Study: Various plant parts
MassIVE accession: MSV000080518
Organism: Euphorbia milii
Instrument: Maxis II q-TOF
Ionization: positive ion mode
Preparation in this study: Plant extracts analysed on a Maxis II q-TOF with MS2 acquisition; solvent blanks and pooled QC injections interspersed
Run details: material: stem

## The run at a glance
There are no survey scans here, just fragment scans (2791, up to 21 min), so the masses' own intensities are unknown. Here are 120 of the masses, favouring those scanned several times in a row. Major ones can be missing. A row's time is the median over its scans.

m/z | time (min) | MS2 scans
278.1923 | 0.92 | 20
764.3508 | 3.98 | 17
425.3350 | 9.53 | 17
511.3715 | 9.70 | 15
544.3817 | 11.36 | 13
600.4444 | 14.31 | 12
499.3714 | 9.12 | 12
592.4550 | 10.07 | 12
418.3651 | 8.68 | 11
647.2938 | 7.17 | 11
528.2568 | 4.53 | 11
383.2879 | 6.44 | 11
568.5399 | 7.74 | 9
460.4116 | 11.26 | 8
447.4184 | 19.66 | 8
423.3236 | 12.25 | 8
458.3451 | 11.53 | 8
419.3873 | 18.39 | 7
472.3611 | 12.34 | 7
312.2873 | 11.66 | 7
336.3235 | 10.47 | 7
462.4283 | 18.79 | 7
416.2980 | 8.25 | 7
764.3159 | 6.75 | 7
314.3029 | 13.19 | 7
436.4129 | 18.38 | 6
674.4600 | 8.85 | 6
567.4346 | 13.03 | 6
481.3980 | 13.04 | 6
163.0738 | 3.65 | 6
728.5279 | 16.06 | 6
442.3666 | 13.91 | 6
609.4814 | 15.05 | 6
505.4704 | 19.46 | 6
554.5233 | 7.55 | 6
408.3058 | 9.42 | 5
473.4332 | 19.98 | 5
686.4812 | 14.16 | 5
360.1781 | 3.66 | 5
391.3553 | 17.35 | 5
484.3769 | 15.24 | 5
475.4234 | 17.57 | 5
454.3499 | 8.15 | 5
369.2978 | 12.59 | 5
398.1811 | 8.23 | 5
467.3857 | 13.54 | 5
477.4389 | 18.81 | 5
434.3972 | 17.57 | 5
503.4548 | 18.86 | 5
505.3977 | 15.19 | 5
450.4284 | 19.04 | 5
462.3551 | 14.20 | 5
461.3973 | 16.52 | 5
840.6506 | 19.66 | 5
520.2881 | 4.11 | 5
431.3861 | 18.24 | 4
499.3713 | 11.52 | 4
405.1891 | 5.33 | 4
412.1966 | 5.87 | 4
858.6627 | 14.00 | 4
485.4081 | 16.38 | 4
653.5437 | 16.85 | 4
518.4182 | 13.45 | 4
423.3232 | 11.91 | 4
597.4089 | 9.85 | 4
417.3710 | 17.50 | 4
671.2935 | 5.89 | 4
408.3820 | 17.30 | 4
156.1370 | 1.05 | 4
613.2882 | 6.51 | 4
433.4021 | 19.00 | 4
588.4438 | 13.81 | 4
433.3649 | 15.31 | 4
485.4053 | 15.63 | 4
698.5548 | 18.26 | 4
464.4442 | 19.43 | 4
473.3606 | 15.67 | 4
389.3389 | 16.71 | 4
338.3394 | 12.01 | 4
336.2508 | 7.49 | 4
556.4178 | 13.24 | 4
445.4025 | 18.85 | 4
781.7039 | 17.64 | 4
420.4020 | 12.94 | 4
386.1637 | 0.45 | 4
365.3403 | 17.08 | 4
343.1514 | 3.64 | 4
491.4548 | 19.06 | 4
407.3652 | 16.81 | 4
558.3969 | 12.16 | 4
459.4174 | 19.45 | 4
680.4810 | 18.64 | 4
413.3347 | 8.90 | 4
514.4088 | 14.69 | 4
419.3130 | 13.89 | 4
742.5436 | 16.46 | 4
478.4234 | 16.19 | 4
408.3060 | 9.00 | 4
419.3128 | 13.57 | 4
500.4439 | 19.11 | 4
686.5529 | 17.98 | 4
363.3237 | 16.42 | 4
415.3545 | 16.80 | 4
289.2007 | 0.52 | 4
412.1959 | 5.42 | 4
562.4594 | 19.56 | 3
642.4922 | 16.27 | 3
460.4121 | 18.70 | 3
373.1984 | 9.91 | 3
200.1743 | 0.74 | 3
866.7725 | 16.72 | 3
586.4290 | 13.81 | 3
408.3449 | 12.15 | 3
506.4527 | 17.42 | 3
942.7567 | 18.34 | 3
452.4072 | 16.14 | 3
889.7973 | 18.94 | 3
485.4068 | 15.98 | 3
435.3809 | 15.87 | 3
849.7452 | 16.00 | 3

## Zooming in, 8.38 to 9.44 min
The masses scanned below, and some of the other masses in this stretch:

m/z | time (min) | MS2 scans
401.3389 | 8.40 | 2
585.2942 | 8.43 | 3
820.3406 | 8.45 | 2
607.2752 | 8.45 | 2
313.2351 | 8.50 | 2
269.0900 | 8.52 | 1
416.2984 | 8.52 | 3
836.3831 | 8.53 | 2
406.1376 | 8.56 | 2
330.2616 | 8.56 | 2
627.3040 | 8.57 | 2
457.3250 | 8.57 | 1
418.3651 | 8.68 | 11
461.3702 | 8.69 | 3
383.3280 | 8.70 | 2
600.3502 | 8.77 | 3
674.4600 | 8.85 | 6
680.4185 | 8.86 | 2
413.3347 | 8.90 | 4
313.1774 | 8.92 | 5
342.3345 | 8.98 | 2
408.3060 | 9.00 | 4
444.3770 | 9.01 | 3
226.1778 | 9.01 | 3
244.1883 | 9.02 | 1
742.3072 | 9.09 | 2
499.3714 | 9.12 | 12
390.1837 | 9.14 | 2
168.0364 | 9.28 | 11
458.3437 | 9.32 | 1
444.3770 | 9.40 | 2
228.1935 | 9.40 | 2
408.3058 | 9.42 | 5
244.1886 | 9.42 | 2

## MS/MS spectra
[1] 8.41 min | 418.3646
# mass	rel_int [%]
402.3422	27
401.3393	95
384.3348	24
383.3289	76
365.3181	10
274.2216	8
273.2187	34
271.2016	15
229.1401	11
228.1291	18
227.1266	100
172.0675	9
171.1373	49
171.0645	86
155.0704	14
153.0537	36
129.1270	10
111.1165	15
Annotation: C27H48NO2+; most likely C27H44O2 as [M+NH4]+. No structure assigned. Much of the strong signal is not assigned to this ion.

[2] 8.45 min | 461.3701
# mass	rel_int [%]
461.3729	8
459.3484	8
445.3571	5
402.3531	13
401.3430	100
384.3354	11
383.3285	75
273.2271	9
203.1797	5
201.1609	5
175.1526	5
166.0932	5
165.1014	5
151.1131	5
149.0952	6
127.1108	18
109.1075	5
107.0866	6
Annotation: Small ions: 151.1131 C10H15O+, 107.0866 C8H11+. Candidate ion formulas, none certain: C28H49N2O3+, score 0.10.

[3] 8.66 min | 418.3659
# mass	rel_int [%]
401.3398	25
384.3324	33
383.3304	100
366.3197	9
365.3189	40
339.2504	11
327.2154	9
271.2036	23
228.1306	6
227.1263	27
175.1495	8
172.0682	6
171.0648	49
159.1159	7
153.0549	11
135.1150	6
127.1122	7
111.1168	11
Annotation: C27H48NO2+; most likely C27H44O2 as [M+NH4]+. No structure assigned. Estimated probability 0.96. Class: Steroids and steroid derivatives.
Ranked candidates for C27H44O2 [M+NH4]+:
CC(CCC1OC1(C)C)C1CCC2C3CCC4CC(=O)CCC4(C)C3CCC12C 0.07
24-oxocholesterol (LMST01010133), CC(C)C(=O)CCC(C)C1CCC2C3CC=C4CC(O)CCC4(C)C3CCC12C 0.07
CC(C)CCC1OC2CC3C4CCC5CC(=O)CCC5(C)C4CCC3(C)C2C1C 0.03
something else 0.83
Peaks:
111.1168 C8H15+
127.1122 C8H15O+
135.1150 C10H15+
159.1159 C12H15+
175.1495 C13H19+
365.3189 C27H41+
383.3304 C27H43O+
401.3398 C27H45O2+

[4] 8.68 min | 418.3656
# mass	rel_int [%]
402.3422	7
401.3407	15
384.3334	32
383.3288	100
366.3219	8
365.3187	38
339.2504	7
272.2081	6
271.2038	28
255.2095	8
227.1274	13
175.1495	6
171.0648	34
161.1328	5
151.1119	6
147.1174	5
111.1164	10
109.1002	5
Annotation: C27H48NO2+; most likely C27H44O2 as [M+NH4]+. No structure assigned. Estimated probability 0.98. Class: Steroids and steroid derivatives.
Peaks:
109.1002 C8H13+
111.1164 C8H15+
147.1174 C11H15+
151.1119 C10H15O+
161.1328 C12H17+
175.1495 C13H19+
365.3187 C27H41+
383.3288 C27H43O+
401.3407 C27H45O2+

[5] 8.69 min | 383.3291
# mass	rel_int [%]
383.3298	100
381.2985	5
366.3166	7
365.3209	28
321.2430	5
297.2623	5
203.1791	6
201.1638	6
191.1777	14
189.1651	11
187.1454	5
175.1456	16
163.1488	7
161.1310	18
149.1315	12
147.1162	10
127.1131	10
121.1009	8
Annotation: This mass peaks at the same time as that of scan 1, and together they fit one molecule, C27H44O2, as [M+NH4]+ there and [M+H-H2O]+ here. That would make the ion C27H43O+.
Ranked candidates:
cholest-5-en-23-yn-3beta-ol, CC(C)C#CCC(C)C1CCC2C3CC=C4CC(O)CCC4(C)C3CCC12C as [M+H]+ 0.08
24-oxocholesterol (LMST01010133), CC(C)C(=O)CCC(C)C1CCC2C3CC=C4CC(O)CCC4(C)C3CCC12C as [M+H-H2O]+ 0.04
something else 0.88
Peaks:
121.1009 C9H13+
127.1131 C8H15O+
147.1162 C11H15+
149.1315 C11H17+
161.1310 C12H17+
163.1488 C12H19+
189.1651 C14H21+
191.1777 C14H23+
201.1638 C15H21+
203.1791 C15H23+
365.3209 C27H41+
383.3298 precursor

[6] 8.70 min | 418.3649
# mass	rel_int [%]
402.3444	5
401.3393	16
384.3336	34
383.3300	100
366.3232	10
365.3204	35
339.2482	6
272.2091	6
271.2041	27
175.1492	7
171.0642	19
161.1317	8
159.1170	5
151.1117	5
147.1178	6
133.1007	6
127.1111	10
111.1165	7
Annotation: C27H48NO2+; most likely C27H44O2 as [M+NH4]+. No structure assigned. Estimated probability 0.99. Class: Steroids and steroid derivatives.
Peaks:
111.1165 C8H15+
127.1111 C8H15O+
133.1007 C10H13+
147.1178 C11H15+
151.1117 C10H15O+
159.1170 C12H15+
161.1317 C12H17+
175.1492 C13H19+
365.3204 C27H41+
383.3300 C27H43O+
401.3393 C27H45O2+

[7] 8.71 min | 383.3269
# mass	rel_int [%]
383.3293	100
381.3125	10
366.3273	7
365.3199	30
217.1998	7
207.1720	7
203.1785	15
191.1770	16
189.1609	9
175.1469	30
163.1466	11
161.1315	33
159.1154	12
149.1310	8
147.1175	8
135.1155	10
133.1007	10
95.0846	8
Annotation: This mass peaks at the same time as that of scan 1, and together they fit one molecule, C27H44O2, as [M+NH4]+ there and [M+H-H2O]+ here. So this ion is probably C27H43O+.
Peaks:
95.0846 C7H11+
133.1007 C10H13+
135.1155 C10H15+
147.1175 C11H15+
149.1310 C11H17+
159.1154 C12H15+
161.1315 C12H17+
163.1466 C12H19+
175.1469 C13H19+
191.1770 C14H23+
203.1785 C15H23+
207.1720 C14H23O+
365.3199 C27H41+
383.3293 precursor

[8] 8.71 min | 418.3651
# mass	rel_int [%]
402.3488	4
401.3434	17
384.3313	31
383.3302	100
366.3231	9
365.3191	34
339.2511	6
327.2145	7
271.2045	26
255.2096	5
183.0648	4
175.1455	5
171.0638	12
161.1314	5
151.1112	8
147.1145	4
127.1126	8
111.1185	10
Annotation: C27H48NO2+; most likely C27H44O2 as [M+NH4]+. No structure assigned. Estimated probability 0.98. Class: Steroids and steroid derivatives.
Peaks:
111.1185 C8H15+
127.1126 C8H15O+
151.1112 C10H15O+
161.1314 C12H17+
365.3191 C27H41+
383.3302 C27H43O+
401.3434 C27H45O2+

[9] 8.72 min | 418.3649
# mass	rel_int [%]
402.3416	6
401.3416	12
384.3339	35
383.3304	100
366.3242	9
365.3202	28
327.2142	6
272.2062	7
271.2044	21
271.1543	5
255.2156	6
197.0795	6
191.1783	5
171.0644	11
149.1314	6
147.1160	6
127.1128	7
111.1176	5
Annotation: C27H48NO2+; most likely C27H44O2 as [M+NH4]+. No structure assigned. Estimated probability 0.94. Class: Steroids and steroid derivatives.
Peaks:
111.1176 C8H15+
127.1128 C8H15O+
147.1160 C11H15+
149.1314 C11H17+
191.1783 C14H23+
365.3202 C27H41+
383.3304 C27H43O+
401.3416 C27H45O2+

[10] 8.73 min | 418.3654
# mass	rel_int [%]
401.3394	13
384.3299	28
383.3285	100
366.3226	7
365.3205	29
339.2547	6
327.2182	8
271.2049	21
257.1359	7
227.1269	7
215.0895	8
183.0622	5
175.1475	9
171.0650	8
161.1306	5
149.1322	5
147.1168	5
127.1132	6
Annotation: C27H48NO2+; most likely C27H44O2 as [M+NH4]+. No structure assigned. Estimated probability 0.97. Class: Steroids and steroid derivatives.
Peaks:
127.1132 C8H15O+
147.1168 C11H15+
149.1322 C11H17+
161.1306 C12H17+
175.1475 C13H19+
365.3205 C27H41+
383.3285 C27H43O+
401.3394 C27H45O2+

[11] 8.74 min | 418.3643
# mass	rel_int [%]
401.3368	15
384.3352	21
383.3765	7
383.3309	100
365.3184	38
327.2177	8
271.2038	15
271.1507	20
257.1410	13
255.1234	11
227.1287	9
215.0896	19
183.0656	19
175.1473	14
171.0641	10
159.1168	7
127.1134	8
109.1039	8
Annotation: C27H48NO2+; most likely C27H44O2 as [M+NH4]+. No structure assigned. Estimated probability 0.91. Class: Steroids and steroid derivatives. This scan alone may not settle the call.
Ranked candidates for C27H44O2 [M+NH4]+:
CC(CCC1OC1(C)C)C1CCC2C3CCC4CC(=O)CCC4(C)C3CCC12C 0.06
24-oxocholesterol (LMST01010133), CC(C)C(=O)CCC(C)C1CCC2C3CC=C4CC(O)CCC4(C)C3CCC12C 0.06
CC(C)CCC1OC2CC3C4CCC5CC(=O)CCC5(C)C4CCC3(C)C2C1C 0.03
something else 0.85
Peaks:
159.1168 C12H15+
175.1473 C13H19+
365.3184 C27H41+
383.3309 C27H43O+
401.3368 C27H45O2+

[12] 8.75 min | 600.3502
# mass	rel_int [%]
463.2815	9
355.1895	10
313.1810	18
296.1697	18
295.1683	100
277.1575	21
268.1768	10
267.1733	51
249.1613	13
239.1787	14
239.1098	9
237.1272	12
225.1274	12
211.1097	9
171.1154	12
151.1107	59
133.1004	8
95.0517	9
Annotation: C34H50NO8+; most likely C34H46O8 as [M+NH4]+. No structure assigned. Estimated probability 0.97. Class: Prenol lipids.
Peaks:
133.1004 C10H13+
151.1107 C10H15O+
171.1154 C13H15+
211.1097 C15H15O+
225.1274 C16H17O+
237.1272 C17H17O+
239.1098 C9H19O7+
239.1787 C18H23+
249.1613 C19H21+
267.1733 C19H23O+
277.1575 C20H21O+
295.1683 C20H23O2+
313.1810 C20H25O3+
355.1895 C22H27O4+
463.2815 C30H39O4+

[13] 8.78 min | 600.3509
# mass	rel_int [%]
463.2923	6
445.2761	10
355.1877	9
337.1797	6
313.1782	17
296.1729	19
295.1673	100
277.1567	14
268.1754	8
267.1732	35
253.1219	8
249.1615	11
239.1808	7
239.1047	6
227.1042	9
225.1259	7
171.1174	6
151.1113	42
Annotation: C34H50NO8+; most likely C34H46O8 as [M+NH4]+. No structure assigned. Estimated probability 0.97. Class: Prenol lipids.
Peaks:
151.1113 C10H15O+
171.1174 C13H15+
225.1259 C16H17O+
227.1042 C15H15O2+
239.1047 C16H15O2+
239.1808 C18H23+
249.1615 C19H21+
253.1219 C17H17O2+
267.1732 C19H23O+
277.1567 C20H21O+
295.1673 C20H23O2+
313.1782 C20H25O3+
337.1797 C22H25O3+
355.1877 C22H27O4+
445.2761 C23H41O8+

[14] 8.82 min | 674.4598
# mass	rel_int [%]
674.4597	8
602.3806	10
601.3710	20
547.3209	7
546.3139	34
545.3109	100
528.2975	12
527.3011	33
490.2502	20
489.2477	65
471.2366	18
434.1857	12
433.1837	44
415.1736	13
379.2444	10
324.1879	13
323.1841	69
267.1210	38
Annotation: C39H64NO8+; most likely C39H60O8 as [M+NH4]+. No structure assigned. Estimated probability 0.92. Class: Benzene and substituted derivatives.
Ranked candidates for C39H60O8 [M+NH4]+:
CC(C)(C)c1cc(CCC(=O)OCC(CO)(CO)COC(=O)CCc2cc(C(C)(C)C)c(O)c(C(C)(C)C)c2)cc(C(C)(C)C)c1O 0.54
something else 0.46
Peaks:
267.1210 C14H19O5+
323.1841 C18H27O5+
379.2444 C22H35O5+
433.1837 C23H29O8+
489.2477 C27H37O8+
545.3109 C31H45O8+
547.3209 C31H47O8+
601.3710 C35H53O8+
674.4597 precursor

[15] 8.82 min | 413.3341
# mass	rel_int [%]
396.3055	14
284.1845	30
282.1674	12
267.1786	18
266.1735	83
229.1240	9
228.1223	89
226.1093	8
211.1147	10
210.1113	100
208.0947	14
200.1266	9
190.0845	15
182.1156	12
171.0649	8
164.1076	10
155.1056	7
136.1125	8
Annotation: C23H45N2O4+; most likely C23H41NO4 as [M+NH4]+. No structure assigned. Estimated probability 0.80.
Peaks:
136.1125 C9H14N+
155.1056 C9H15O2+
164.1076 C10H14NO+
171.0649 C8H11O4+
182.1156 C10H16NO2+
190.0845 C11H12NO2+
200.1266 C10H18NO3+
208.0947 C11H14NO3+
210.1113 C11H16NO3+
228.1223 C11H18NO4+
284.1845 C15H26NO4+
396.3055 C23H42NO4+

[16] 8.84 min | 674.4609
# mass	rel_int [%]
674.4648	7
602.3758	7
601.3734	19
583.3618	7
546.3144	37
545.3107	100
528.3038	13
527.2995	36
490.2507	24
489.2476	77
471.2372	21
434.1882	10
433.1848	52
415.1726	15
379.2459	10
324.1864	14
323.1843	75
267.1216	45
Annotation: C39H64NO8+; most likely C39H60O8 as [M+NH4]+. No structure assigned. Estimated probability 0.92. Class: Benzene and substituted derivatives.
Ranked candidates for C39H60O8 [M+NH4]+:
CC(C)(C)c1cc(CCC(=O)OCC(CO)(CO)COC(=O)CCc2cc(C(C)(C)C)c(O)c(C(C)(C)C)c2)cc(C(C)(C)C)c1O 0.54
something else 0.46
Peaks:
267.1216 C14H19O5+
323.1843 C18H27O5+
379.2459 C22H35O5+
433.1848 C23H29O8+
489.2476 C27H37O8+
545.3107 C31H45O8+
601.3734 C35H53O8+
674.4648 precursor

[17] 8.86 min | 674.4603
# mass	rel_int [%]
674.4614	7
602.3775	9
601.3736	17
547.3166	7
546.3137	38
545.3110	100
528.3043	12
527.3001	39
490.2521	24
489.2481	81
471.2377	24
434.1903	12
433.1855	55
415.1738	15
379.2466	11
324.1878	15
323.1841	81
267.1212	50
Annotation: C39H64NO8+; most likely C39H60O8 as [M+NH4]+. No structure assigned. Estimated probability 0.92. Class: Benzene and substituted derivatives.
Ranked candidates for C39H60O8 [M+NH4]+:
CC(C)(C)c1cc(CCC(=O)OCC(CO)(CO)COC(=O)CCc2cc(C(C)(C)C)c(O)c(C(C)(C)C)c2)cc(C(C)(C)C)c1O 0.54
something else 0.46
Peaks:
267.1212 C14H19O5+
323.1841 C18H27O5+
379.2466 C22H35O5+
433.1855 C23H29O8+
489.2481 C27H37O8+
545.3110 C31H45O8+
601.3736 C35H53O8+
674.4614 precursor

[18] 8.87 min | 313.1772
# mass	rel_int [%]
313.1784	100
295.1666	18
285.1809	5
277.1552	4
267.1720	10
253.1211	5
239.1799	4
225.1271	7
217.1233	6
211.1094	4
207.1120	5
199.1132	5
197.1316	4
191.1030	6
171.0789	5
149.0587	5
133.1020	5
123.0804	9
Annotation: Best ion formula, uncertain: C20H25O3+. Estimated probability 0.76.
Peaks:
123.0804 C8H11O+
133.1020 C10H13+
149.0587 C9H9O2+
171.0789 C12H11O+
197.1316 C15H17+
199.1132 C14H15O+
211.1094 C15H15O+
217.1233 C14H17O2+
225.1271 C16H17O+
239.1799 C18H23+
253.1211 C17H17O2+
267.1720 C19H23O+
277.1552 C20H21O+
285.1809 C19H25O2+
295.1666 C20H23O2+
313.1784 precursor

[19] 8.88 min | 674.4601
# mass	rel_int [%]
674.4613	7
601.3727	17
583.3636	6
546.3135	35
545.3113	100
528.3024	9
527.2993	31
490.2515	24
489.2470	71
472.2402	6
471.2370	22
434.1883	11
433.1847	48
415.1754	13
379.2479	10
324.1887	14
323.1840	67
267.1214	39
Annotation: C39H64NO8+; most likely C39H60O8 as [M+NH4]+. No structure assigned. Estimated probability 0.92. Class: Benzene and substituted derivatives.
Ranked candidates for C39H60O8 [M+NH4]+:
CC(C)(C)c1cc(CCC(=O)OCC(CO)(CO)COC(=O)CCc2cc(C(C)(C)C)c(O)c(C(C)(C)C)c2)cc(C(C)(C)C)c1O 0.54
something else 0.46
Peaks:
267.1214 C14H19O5+
323.1840 C18H27O5+
379.2479 C22H35O5+
433.1847 C23H29O8+
489.2470 C27H37O8+
545.3113 C31H45O8+
601.3727 C35H53O8+
674.4613 precursor

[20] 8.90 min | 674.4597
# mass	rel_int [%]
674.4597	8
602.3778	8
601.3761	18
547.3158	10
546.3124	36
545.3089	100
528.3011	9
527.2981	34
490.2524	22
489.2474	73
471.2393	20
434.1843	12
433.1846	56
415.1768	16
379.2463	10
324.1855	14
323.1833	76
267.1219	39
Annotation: C39H64NO8+; most likely C39H60O8 as [M+NH4]+. No structure assigned. Estimated probability 0.92. Class: Benzene and substituted derivatives.
Ranked candidates for C39H60O8 [M+NH4]+:
CC(C)(C)c1cc(CCC(=O)OCC(CO)(CO)COC(=O)CCc2cc(C(C)(C)C)c(O)c(C(C)(C)C)c2)cc(C(C)(C)C)c1O 0.54
something else 0.46
Peaks:
267.1219 C14H19O5+
323.1833 C18H27O5+
379.2463 C22H35O5+
433.1846 C23H29O8+
434.1843 C22H28NO8+
489.2474 C27H37O8+
545.3089 C31H45O8+
601.3761 C35H53O8+
674.4597 precursor

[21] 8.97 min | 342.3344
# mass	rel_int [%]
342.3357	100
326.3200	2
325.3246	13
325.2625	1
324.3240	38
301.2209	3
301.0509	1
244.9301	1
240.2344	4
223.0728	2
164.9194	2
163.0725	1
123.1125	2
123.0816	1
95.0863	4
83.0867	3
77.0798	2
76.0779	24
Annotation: C21H44NO2+; most likely C21H43NO2 as [M+H]+. No structure assigned. Estimated probability 0.84.
Ranked candidates for C21H43NO2 [M+H]+:
N-(2-hydroxypropyl)octadecanamide, CCCCCCCCCCCCCCCCCC(=O)NCC(C)O 0.20
something else 0.80
Peaks:
83.0867 C6H11+
95.0863 C7H11+
240.2344 C15H30NO+
324.3240 C21H42NO+
342.3357 precursor

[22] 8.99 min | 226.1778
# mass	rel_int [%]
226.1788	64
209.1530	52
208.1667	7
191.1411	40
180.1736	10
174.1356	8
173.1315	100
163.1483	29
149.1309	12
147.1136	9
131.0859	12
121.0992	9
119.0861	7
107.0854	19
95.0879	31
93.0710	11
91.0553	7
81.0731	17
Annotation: Ion formula C13H24NO2+; adduct and structure open. Estimated probability 1.00.
Peaks:
91.0553 C7H7+
93.0710 C7H9+
107.0854 C8H11+
119.0861 C9H11+
121.0992 C9H13+
131.0859 C10H11+
149.1309 C11H17+
163.1483 C12H19+
173.1315 C13H17+
180.1736 C12H22N+
191.1411 C13H19O+
208.1667 C13H22NO+
209.1530 C13H21O2+
226.1788 precursor

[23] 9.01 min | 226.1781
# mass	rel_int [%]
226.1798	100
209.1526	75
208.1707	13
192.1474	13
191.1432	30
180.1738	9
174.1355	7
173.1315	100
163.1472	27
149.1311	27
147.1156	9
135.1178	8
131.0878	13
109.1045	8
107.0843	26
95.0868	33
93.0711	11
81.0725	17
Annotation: Ion formula C13H24NO2+; adduct and structure open. Estimated probability 1.00.
Peaks:
93.0711 C7H9+
95.0868 C7H11+
107.0843 C8H11+
135.1178 C10H15+
147.1156 C11H15+
149.1311 C11H17+
163.1472 C12H19+
173.1315 C13H17+
180.1738 C12H22N+
191.1432 C13H19O+
208.1707 C13H22NO+
209.1526 C13H21O2+
226.1798 precursor

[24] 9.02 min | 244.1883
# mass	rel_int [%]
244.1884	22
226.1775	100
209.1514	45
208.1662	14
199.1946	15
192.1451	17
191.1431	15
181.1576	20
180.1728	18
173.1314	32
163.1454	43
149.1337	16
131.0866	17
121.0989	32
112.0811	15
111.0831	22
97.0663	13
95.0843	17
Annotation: Best ion formula, uncertain: C13H26NO3+. Estimated probability 0.63.
Ranked candidates for C13H25NO3 [M+H]+:
N-Undecanoylglycine, CCCCCCCCCCC(=O)NCC(=O)O 0.31
something else 0.69
Peaks:
95.0843 C7H11+
97.0663 C6H9O+
131.0866 C10H11+
149.1337 C11H17+
173.1314 C13H17+
180.1728 C12H22N+
181.1576 C12H21O+
191.1431 C13H19O+
209.1514 C13H21O2+
226.1775 C13H24NO2+
244.1884 precursor

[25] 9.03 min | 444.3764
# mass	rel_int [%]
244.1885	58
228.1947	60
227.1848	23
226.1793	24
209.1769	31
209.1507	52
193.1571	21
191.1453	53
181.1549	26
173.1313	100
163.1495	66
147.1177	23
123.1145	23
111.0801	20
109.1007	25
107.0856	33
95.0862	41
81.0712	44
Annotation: Small ions: 163.1495 C12H19+, 95.0862 C7H11+, 81.0712 C6H9+.

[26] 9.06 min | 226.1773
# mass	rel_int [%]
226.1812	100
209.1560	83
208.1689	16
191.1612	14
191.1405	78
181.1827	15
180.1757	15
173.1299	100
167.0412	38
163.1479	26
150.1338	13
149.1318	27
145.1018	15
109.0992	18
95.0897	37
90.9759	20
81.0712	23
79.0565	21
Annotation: Ion formula C13H24NO2+; adduct and structure open. This scan alone may not settle the call. Much of the strong signal is not assigned to this ion.

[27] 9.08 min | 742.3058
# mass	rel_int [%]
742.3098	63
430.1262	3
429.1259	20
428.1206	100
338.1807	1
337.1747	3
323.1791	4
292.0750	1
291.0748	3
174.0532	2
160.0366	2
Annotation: Candidate ion formulas, none certain: C38H48NO14+, score 0.11.

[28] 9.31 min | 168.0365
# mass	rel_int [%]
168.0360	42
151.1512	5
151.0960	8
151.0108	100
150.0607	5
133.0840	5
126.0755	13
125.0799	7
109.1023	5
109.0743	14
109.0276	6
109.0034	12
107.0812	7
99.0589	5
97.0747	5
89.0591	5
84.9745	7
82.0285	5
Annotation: Mass differences fit NH3 to 151.0108. Candidate ion formulas, none certain: C4H7N3NaO3+, score 0.08.

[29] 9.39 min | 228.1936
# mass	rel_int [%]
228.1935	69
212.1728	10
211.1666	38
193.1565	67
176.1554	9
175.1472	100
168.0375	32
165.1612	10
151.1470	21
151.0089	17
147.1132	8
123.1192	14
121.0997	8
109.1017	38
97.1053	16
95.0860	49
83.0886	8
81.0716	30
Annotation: Ion formula C13H26NO2+; adduct and structure open. Estimated probability 1.00.
Peaks:
95.0860 C7H11+
109.1017 C8H13+
121.0997 C9H13+
151.1470 C11H19+
175.1472 C13H19+
193.1565 C13H21O+
211.1666 C13H23O2+
228.1935 precursor

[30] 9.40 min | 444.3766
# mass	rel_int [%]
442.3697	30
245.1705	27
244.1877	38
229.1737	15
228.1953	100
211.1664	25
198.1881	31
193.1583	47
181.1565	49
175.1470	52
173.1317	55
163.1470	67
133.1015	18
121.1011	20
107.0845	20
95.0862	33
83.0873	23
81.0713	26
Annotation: Small ions: 95.0862 C7H11+, 81.0713 C6H9+. Candidate ion formulas, none certain: C24H50N3O4+, score 0.08.

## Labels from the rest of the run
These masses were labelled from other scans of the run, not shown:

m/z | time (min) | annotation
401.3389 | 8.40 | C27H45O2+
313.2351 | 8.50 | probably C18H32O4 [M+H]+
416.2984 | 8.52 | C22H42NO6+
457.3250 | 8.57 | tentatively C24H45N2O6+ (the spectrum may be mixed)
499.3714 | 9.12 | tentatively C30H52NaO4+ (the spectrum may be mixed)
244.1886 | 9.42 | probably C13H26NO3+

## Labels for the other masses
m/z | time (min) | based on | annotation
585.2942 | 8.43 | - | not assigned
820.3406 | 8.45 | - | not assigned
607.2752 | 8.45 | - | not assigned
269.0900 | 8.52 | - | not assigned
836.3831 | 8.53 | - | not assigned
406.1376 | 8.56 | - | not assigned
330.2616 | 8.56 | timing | probably [M+NH4]+ of the molecule that gives 313.2351 (C18H32O4)
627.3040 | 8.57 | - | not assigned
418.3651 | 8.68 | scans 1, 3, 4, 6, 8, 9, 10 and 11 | probably C27H44O2 [M+NH4]+ (the spectrum may be mixed)
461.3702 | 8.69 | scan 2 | not assigned
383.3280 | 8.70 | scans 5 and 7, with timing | probably [M+H-H2O]+ of the molecule that gives 418.3651 (C27H44O2)
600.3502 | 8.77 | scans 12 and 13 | probably C34H46O8 [M+NH4]+
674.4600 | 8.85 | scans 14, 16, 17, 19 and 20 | probably C39H60O8 [M+NH4]+
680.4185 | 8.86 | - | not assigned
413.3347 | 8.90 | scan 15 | probably C23H41NO4 [M+NH4]+
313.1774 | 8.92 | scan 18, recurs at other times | tentatively C20H25O3+ (perhaps background, or a peak's tail)
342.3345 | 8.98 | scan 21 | probably C21H43NO2 [M+H]+
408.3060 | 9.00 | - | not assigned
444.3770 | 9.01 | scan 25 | not assigned
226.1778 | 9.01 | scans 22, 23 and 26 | C13H24NO2+
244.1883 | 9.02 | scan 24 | tentatively C13H26NO3+
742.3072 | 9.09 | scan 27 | not assigned
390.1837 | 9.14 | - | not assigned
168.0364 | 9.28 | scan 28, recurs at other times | not assigned (perhaps background, or a peak's tail)
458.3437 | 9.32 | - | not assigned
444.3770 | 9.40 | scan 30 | not assigned
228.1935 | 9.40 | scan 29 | C13H26NO2+
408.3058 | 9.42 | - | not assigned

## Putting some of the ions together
- At 8.50 min, 2 masses probably come from one molecule, C18H32O4: 313.2351 [M+H]+ and 330.2616 [M+NH4]+.
- At 8.68 min, 2 masses probably come from one molecule, C27H44O2: 418.3651 [M+NH4]+ and 383.3280 [M+H-H2O]+.